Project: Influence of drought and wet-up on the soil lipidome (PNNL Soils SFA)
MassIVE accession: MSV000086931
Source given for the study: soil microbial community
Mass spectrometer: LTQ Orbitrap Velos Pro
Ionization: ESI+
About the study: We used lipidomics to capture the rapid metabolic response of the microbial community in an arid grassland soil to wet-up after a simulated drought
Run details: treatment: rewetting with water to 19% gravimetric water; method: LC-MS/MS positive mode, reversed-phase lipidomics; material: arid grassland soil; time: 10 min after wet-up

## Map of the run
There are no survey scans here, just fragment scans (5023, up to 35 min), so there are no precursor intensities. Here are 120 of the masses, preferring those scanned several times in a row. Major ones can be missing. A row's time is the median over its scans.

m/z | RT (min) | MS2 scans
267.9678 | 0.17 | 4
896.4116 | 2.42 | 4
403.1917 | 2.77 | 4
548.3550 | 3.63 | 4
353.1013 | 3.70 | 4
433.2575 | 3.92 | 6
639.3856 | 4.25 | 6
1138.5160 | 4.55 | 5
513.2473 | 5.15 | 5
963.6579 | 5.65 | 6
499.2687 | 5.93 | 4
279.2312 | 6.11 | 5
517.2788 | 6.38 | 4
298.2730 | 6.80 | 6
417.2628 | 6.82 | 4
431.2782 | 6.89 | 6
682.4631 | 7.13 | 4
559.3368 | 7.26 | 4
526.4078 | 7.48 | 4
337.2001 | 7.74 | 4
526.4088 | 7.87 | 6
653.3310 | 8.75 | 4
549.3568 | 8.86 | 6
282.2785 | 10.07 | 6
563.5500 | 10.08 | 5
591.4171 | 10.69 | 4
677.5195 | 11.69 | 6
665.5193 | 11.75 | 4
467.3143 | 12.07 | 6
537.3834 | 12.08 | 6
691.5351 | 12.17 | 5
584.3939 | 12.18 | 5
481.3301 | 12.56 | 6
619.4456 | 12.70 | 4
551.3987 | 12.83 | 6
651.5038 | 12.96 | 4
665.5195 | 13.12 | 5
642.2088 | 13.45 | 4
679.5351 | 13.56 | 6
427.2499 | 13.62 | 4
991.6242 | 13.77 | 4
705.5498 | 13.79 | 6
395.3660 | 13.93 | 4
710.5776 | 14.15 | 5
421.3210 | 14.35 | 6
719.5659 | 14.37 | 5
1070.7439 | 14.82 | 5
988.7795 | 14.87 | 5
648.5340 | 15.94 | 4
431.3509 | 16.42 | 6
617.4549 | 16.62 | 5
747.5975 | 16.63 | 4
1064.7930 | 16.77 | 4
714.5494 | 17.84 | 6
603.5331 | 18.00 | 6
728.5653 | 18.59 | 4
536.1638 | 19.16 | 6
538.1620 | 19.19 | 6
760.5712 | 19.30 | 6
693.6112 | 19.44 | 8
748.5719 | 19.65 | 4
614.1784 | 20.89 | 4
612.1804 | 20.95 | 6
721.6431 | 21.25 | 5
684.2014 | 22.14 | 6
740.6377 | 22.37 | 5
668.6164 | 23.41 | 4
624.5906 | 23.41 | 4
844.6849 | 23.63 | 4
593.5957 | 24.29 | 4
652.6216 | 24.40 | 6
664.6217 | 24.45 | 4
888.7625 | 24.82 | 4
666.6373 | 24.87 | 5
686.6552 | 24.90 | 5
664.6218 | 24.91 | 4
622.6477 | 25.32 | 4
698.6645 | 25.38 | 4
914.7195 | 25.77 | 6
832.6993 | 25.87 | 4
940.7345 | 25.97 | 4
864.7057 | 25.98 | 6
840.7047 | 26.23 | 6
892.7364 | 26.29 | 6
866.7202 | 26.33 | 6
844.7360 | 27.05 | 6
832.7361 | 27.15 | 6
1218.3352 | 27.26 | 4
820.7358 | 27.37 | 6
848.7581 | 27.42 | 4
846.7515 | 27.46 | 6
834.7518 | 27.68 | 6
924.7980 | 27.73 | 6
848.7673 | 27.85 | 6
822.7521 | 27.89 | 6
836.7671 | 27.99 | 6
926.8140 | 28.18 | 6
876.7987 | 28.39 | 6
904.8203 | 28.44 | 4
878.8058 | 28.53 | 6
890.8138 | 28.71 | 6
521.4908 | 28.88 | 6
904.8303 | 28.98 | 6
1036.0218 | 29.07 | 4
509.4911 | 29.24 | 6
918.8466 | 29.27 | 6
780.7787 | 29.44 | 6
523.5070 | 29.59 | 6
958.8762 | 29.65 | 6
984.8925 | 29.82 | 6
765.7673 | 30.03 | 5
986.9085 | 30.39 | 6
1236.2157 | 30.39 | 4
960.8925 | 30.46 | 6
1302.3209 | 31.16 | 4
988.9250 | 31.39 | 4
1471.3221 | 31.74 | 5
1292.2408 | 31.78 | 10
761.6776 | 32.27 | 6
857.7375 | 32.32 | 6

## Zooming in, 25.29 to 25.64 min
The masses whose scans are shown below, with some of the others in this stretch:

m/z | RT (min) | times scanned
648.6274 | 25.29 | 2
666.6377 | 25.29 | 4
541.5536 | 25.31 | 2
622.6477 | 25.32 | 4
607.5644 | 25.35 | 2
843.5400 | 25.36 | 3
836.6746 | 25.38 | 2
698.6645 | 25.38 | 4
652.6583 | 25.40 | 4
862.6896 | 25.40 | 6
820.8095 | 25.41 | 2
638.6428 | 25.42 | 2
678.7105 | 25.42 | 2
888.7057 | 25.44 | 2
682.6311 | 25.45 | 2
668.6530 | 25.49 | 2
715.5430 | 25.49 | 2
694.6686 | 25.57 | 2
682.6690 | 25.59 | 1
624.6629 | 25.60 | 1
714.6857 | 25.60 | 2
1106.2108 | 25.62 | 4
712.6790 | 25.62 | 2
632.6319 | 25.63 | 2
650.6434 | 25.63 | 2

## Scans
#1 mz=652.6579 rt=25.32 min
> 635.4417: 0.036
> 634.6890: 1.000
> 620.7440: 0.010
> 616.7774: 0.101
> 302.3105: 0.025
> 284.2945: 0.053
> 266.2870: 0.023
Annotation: Best ion formula, uncertain: C42H86NO3+. This scan alone may not settle the call. Much of the strong signal is not assigned to this ion.

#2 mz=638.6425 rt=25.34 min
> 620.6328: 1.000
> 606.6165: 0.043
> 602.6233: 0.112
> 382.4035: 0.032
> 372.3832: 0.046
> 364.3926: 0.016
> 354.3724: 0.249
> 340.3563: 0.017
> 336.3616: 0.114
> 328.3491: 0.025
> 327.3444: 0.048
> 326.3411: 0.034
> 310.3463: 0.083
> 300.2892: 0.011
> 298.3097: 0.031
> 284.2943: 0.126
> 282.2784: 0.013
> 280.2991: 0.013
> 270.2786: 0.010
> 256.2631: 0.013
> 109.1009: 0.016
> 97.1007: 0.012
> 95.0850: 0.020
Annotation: Likely the lipid Cer 41:0;O2 (C41H83NO3, [M+H]+). Estimated probability 0.78.
Fragment ions: 284.2943 C18H38NO+ | 310.3463 C21H44N+ | 336.3616 C23H46N+ | 354.3724 C23H48NO+ | 372.3832 C23H50NO2+ | 602.6233 C41H80NO+ (loss of 2 H2O) | 606.6165 C40H80NO2+ (loss of CH4O) | 620.6328 C41H82NO2+ (loss of H2O)

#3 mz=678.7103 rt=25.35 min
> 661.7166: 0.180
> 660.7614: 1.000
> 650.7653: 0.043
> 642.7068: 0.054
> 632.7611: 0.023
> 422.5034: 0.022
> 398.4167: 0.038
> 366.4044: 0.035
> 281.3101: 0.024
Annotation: Best ion formula, uncertain: C45H92NO2+. This scan alone may not settle the call.

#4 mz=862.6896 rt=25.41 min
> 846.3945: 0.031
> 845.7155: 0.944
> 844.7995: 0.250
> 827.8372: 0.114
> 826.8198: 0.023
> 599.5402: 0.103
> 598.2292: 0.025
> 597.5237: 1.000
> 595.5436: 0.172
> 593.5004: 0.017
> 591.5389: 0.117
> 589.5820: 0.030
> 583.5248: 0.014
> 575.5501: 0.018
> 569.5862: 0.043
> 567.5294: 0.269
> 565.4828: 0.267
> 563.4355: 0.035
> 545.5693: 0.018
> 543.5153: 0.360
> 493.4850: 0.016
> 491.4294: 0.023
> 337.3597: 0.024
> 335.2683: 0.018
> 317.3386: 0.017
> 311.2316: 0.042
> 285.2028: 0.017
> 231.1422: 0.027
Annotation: Best ion formula, uncertain: C55H92NO6+.

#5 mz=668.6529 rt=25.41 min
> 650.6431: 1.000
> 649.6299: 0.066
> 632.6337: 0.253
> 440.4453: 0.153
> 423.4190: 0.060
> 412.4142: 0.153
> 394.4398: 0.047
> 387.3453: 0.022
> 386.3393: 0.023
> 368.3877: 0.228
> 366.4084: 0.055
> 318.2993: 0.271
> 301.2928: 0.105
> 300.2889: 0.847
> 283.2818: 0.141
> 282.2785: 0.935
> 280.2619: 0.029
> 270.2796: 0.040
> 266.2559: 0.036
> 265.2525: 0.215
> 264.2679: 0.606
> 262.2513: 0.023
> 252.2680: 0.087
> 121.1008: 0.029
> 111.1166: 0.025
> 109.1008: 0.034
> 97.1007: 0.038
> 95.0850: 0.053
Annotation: Likely the lipid Cer 42:0;O3 (C42H85NO4, [M+H]+). Estimated probability 0.70.
Fragment ions: 95.0850 C7H11+ | 252.2680 C17H34N+ | 264.2679 C18H34N+ | 265.2525 C18H33O+ | 270.2796 C17H36NO+ | 282.2785 C18H36NO+ | 300.2889 C18H38NO2+ | 318.2993 C18H40NO3+ | 366.4084 C25H52N+ | 368.3877 C24H50NO+ | 394.4398 C27H56N+ | 412.4142 C26H54NO2+ | 423.4190 C28H55O2+ | 440.4453 C28H58NO2+ | 632.6337 C42H82NO2+ (loss of 2 H2O) | 650.6431 C42H84NO3+ (loss of H2O)

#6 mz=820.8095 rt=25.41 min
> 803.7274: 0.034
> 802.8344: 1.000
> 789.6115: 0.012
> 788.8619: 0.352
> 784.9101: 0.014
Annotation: Composition C53H106NO4+; not identified further. This scan alone may not settle the call. Much of the strong signal is not assigned to this ion.

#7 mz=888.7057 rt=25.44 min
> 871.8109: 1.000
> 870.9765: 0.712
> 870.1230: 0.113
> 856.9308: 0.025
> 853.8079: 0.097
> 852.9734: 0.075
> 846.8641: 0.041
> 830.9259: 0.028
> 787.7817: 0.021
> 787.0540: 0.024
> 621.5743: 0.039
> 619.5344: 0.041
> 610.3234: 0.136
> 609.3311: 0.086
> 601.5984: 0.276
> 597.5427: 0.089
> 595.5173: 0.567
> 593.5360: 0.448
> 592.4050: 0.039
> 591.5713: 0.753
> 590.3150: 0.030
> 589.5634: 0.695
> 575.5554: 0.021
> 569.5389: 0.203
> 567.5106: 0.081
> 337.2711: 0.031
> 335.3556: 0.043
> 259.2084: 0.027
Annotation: Best ion formula, uncertain: C57H94NO6+.

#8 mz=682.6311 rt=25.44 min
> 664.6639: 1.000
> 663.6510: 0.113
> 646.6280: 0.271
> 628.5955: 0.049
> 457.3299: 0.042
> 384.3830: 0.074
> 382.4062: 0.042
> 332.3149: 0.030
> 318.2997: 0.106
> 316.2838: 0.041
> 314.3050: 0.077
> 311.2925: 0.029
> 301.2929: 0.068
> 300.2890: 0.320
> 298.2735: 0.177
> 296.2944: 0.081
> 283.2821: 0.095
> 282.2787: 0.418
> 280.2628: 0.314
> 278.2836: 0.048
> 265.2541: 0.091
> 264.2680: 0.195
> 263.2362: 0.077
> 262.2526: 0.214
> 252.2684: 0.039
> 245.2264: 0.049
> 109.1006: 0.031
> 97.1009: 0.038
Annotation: Best ion formula, uncertain: C42H84NO5+. Estimated probability 0.89.
Fragment ions: 245.2264 C18H29+ | 262.2526 C18H32N+ | 263.2362 C18H31O+ | 264.2680 C18H34N+ | 278.2836 C19H36N+ | 280.2628 C18H34NO+ | 282.2787 C18H36NO+ | 296.2944 C19H38NO+ | 298.2735 C18H36NO2+ | 300.2890 C18H38NO2+ | 314.3050 C19H40NO2+ | 316.2838 C18H38NO3+ | 318.2997 C18H40NO3+ | 384.3830 C24H50NO2+

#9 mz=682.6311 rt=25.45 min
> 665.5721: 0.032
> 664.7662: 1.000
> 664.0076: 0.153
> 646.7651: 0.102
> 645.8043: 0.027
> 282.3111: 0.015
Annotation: Best ion formula, uncertain: C42H84NO5+. Much of the strong signal is not assigned to this ion.

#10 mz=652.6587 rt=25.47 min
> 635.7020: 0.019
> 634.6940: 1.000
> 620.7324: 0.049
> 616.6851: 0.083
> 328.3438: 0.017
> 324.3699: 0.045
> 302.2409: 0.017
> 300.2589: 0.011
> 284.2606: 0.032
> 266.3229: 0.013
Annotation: Composition C42H86NO3+; not identified further. This scan alone may not settle the call. Much of the strong signal is not assigned to this ion.

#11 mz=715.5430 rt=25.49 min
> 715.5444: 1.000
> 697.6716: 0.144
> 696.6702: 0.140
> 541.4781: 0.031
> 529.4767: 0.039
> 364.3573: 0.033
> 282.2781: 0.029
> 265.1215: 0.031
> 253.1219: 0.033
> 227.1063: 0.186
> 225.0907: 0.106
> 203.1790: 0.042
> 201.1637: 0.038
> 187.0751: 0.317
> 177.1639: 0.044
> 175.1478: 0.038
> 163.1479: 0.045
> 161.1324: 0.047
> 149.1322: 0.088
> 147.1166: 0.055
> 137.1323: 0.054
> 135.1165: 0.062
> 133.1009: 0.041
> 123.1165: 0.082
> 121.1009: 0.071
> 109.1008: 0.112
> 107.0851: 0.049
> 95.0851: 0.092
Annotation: Best ion formula, uncertain: C51H71O2+. Estimated probability 0.58.
Fragment ions: 95.0851 C7H11+ | 107.0851 C8H11+ | 109.1008 C8H13+ | 121.1009 C9H13+ | 123.1165 C9H15+ | 133.1009 C10H13+ | 135.1165 C10H15+ | 137.1323 C10H17+ | 147.1166 C11H15+ | 149.1322 C11H17+ | 161.1324 C12H17+ | 163.1479 C12H19+ | 175.1478 C13H19+ | 177.1639 C13H21+ | 187.0751 C12H11O2+ | 201.1637 C15H21+ | 203.1790 C15H23+ | 225.0907 C15H13O2+ | 227.1063 C15H15O2+ | 253.1219 C17H17O2+ | 265.1215 C18H17O2+ | 529.4767 C39H61+ | 715.5444 C51H71O2+ (precursor)

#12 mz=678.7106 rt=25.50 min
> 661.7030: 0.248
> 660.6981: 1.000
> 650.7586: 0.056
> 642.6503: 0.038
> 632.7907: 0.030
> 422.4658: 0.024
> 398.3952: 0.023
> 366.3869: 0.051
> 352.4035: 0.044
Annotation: Best ion formula, uncertain: C45H92NO2+. This scan alone may not settle the call. Estimated probability 0.69.
Fragment ions: 660.6981 C45H90NO+ (loss of H2O)

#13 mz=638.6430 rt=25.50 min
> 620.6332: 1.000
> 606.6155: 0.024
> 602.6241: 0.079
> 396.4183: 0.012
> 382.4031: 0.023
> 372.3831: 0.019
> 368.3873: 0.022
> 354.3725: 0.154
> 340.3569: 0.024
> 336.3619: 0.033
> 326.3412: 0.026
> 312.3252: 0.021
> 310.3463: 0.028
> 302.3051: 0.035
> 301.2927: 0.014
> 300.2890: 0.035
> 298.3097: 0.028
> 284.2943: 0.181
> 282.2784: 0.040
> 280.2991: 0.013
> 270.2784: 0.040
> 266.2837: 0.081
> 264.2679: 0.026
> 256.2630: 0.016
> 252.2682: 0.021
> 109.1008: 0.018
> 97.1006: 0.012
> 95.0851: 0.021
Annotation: Likely the lipid Cer 41:0;O2 (C41H83NO3, [M+H]+). Estimated probability 0.80.
Fragment ions: 266.2837 C18H36N+ | 284.2943 C18H38NO+ | 354.3725 C23H48NO+ | 602.6241 C41H80NO+ (loss of 2 H2O) | 620.6332 C41H82NO2+ (loss of H2O)

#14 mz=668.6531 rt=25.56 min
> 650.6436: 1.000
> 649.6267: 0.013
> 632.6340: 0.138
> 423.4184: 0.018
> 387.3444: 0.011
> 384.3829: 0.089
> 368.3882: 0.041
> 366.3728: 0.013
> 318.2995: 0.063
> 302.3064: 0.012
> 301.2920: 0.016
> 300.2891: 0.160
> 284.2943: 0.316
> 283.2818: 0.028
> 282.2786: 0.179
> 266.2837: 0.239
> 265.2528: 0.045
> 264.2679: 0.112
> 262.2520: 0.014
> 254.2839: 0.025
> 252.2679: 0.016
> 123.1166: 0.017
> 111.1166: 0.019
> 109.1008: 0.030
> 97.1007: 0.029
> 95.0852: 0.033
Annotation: Likely formula C42H85NO4 ([M+H]+, ion C42H86NO4+). Estimated probability 0.99. Class: Sphingolipids.
Fragment ions: 264.2679 C18H34N+ | 265.2528 C18H33O+ | 266.2837 C18H36N+ | 282.2786 C18H36NO+ | 284.2943 C18H38NO+ | 300.2891 C18H38NO2+ | 318.2995 C18H40NO3+ | 368.3882 C24H50NO+ | 384.3829 C24H50NO2+ | 632.6340 C42H82NO2+ (loss of 2 H2O) | 650.6436 C42H84NO3+ (loss of H2O)

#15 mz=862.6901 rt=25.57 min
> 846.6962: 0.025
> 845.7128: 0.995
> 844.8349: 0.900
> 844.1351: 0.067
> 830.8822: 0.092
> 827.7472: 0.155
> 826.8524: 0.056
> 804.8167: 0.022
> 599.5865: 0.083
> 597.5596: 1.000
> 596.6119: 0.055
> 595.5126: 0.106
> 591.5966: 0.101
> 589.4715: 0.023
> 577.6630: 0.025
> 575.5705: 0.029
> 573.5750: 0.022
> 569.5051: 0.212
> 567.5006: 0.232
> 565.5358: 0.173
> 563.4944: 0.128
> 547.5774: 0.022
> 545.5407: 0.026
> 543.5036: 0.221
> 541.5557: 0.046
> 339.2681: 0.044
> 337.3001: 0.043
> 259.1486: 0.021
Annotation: Best ion formula, uncertain: C55H92NO6+.

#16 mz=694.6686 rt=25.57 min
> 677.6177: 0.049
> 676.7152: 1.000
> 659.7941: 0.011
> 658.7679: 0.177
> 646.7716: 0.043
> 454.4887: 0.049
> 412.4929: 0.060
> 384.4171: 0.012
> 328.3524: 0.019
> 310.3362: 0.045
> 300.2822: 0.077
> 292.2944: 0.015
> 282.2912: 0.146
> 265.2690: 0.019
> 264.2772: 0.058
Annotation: Composition C44H88NO4+; not identified further. This scan alone may not settle the call. Much of the strong signal is not assigned to this ion.

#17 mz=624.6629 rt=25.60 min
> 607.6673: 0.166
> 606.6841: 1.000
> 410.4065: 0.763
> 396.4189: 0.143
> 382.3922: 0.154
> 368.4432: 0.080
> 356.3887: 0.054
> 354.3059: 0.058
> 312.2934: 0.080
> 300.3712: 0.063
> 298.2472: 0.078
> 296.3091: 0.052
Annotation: Best ion formula, uncertain: C41H86NO2+. This scan alone may not settle the call.

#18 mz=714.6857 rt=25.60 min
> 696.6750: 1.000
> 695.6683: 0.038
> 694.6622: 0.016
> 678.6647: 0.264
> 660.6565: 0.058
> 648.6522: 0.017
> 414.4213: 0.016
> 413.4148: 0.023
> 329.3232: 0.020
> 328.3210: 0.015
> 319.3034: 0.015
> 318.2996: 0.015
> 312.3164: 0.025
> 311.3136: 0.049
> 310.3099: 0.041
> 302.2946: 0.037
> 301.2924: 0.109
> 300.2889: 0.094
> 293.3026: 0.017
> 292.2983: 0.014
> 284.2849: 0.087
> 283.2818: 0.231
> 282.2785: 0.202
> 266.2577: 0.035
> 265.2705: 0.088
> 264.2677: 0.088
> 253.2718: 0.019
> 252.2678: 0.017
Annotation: Composition C44H90NO5+; not identified further. What was isolated is the M+2 isotope of that ion.

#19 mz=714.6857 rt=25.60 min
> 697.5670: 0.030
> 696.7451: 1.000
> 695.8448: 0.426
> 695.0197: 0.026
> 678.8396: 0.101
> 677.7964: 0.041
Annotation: Composition C44H90NO5+; not identified further. What was isolated is the M+2 isotope of that ion.

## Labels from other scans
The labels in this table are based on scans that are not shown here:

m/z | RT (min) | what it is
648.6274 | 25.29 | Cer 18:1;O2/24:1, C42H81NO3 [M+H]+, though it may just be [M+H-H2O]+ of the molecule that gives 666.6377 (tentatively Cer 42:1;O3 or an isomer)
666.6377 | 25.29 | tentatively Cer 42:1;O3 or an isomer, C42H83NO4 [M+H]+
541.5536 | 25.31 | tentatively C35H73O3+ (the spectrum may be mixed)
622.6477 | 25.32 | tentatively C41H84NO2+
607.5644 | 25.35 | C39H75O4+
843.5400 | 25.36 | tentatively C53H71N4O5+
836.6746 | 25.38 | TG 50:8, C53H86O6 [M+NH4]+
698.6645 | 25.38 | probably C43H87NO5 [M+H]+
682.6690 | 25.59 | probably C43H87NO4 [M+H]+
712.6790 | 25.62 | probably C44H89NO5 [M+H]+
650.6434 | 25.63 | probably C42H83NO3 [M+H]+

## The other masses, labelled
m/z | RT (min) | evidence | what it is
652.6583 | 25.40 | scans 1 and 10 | tentatively C42H86NO3+ (the spectrum may be mixed)
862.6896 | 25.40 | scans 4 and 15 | tentatively C55H92NO6+
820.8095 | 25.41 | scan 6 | probably C53H106NO4+ (the spectrum may be mixed)
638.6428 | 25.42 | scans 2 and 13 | likely Cer 41:0;O2, C41H83NO3 [M+H]+
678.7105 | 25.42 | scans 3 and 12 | tentatively C45H92NO2+
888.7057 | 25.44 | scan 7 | tentatively C57H94NO6+
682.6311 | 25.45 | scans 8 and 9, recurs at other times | tentatively C42H84NO5+ (perhaps background, or a peak's tail)
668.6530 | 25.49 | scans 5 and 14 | likely Cer 42:0;O3, C42H85NO4 [M+H]+
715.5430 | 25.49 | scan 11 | tentatively C51H71O2+
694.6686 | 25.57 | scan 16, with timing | probably [M+H-H2O]+ of the molecule that gives 712.6790 (C44H89NO5)
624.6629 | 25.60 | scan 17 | tentatively C41H86NO2+
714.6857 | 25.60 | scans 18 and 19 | perhaps an isotope peak of C44H90NO5+
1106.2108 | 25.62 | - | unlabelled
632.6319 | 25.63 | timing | probably [M+H-H2O]+ of the molecule that gives 650.6434 (C42H83NO3)

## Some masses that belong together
- At 25.62 min, 2 masses probably come from one molecule, C44H89NO5: 712.6790 [M+H]+ and 694.6686 [M+H-H2O]+.
- At 25.63 min, 2 masses probably come from one molecule, C42H83NO3: 650.6434 [M+H]+ and 632.6319 [M+H-H2O]+.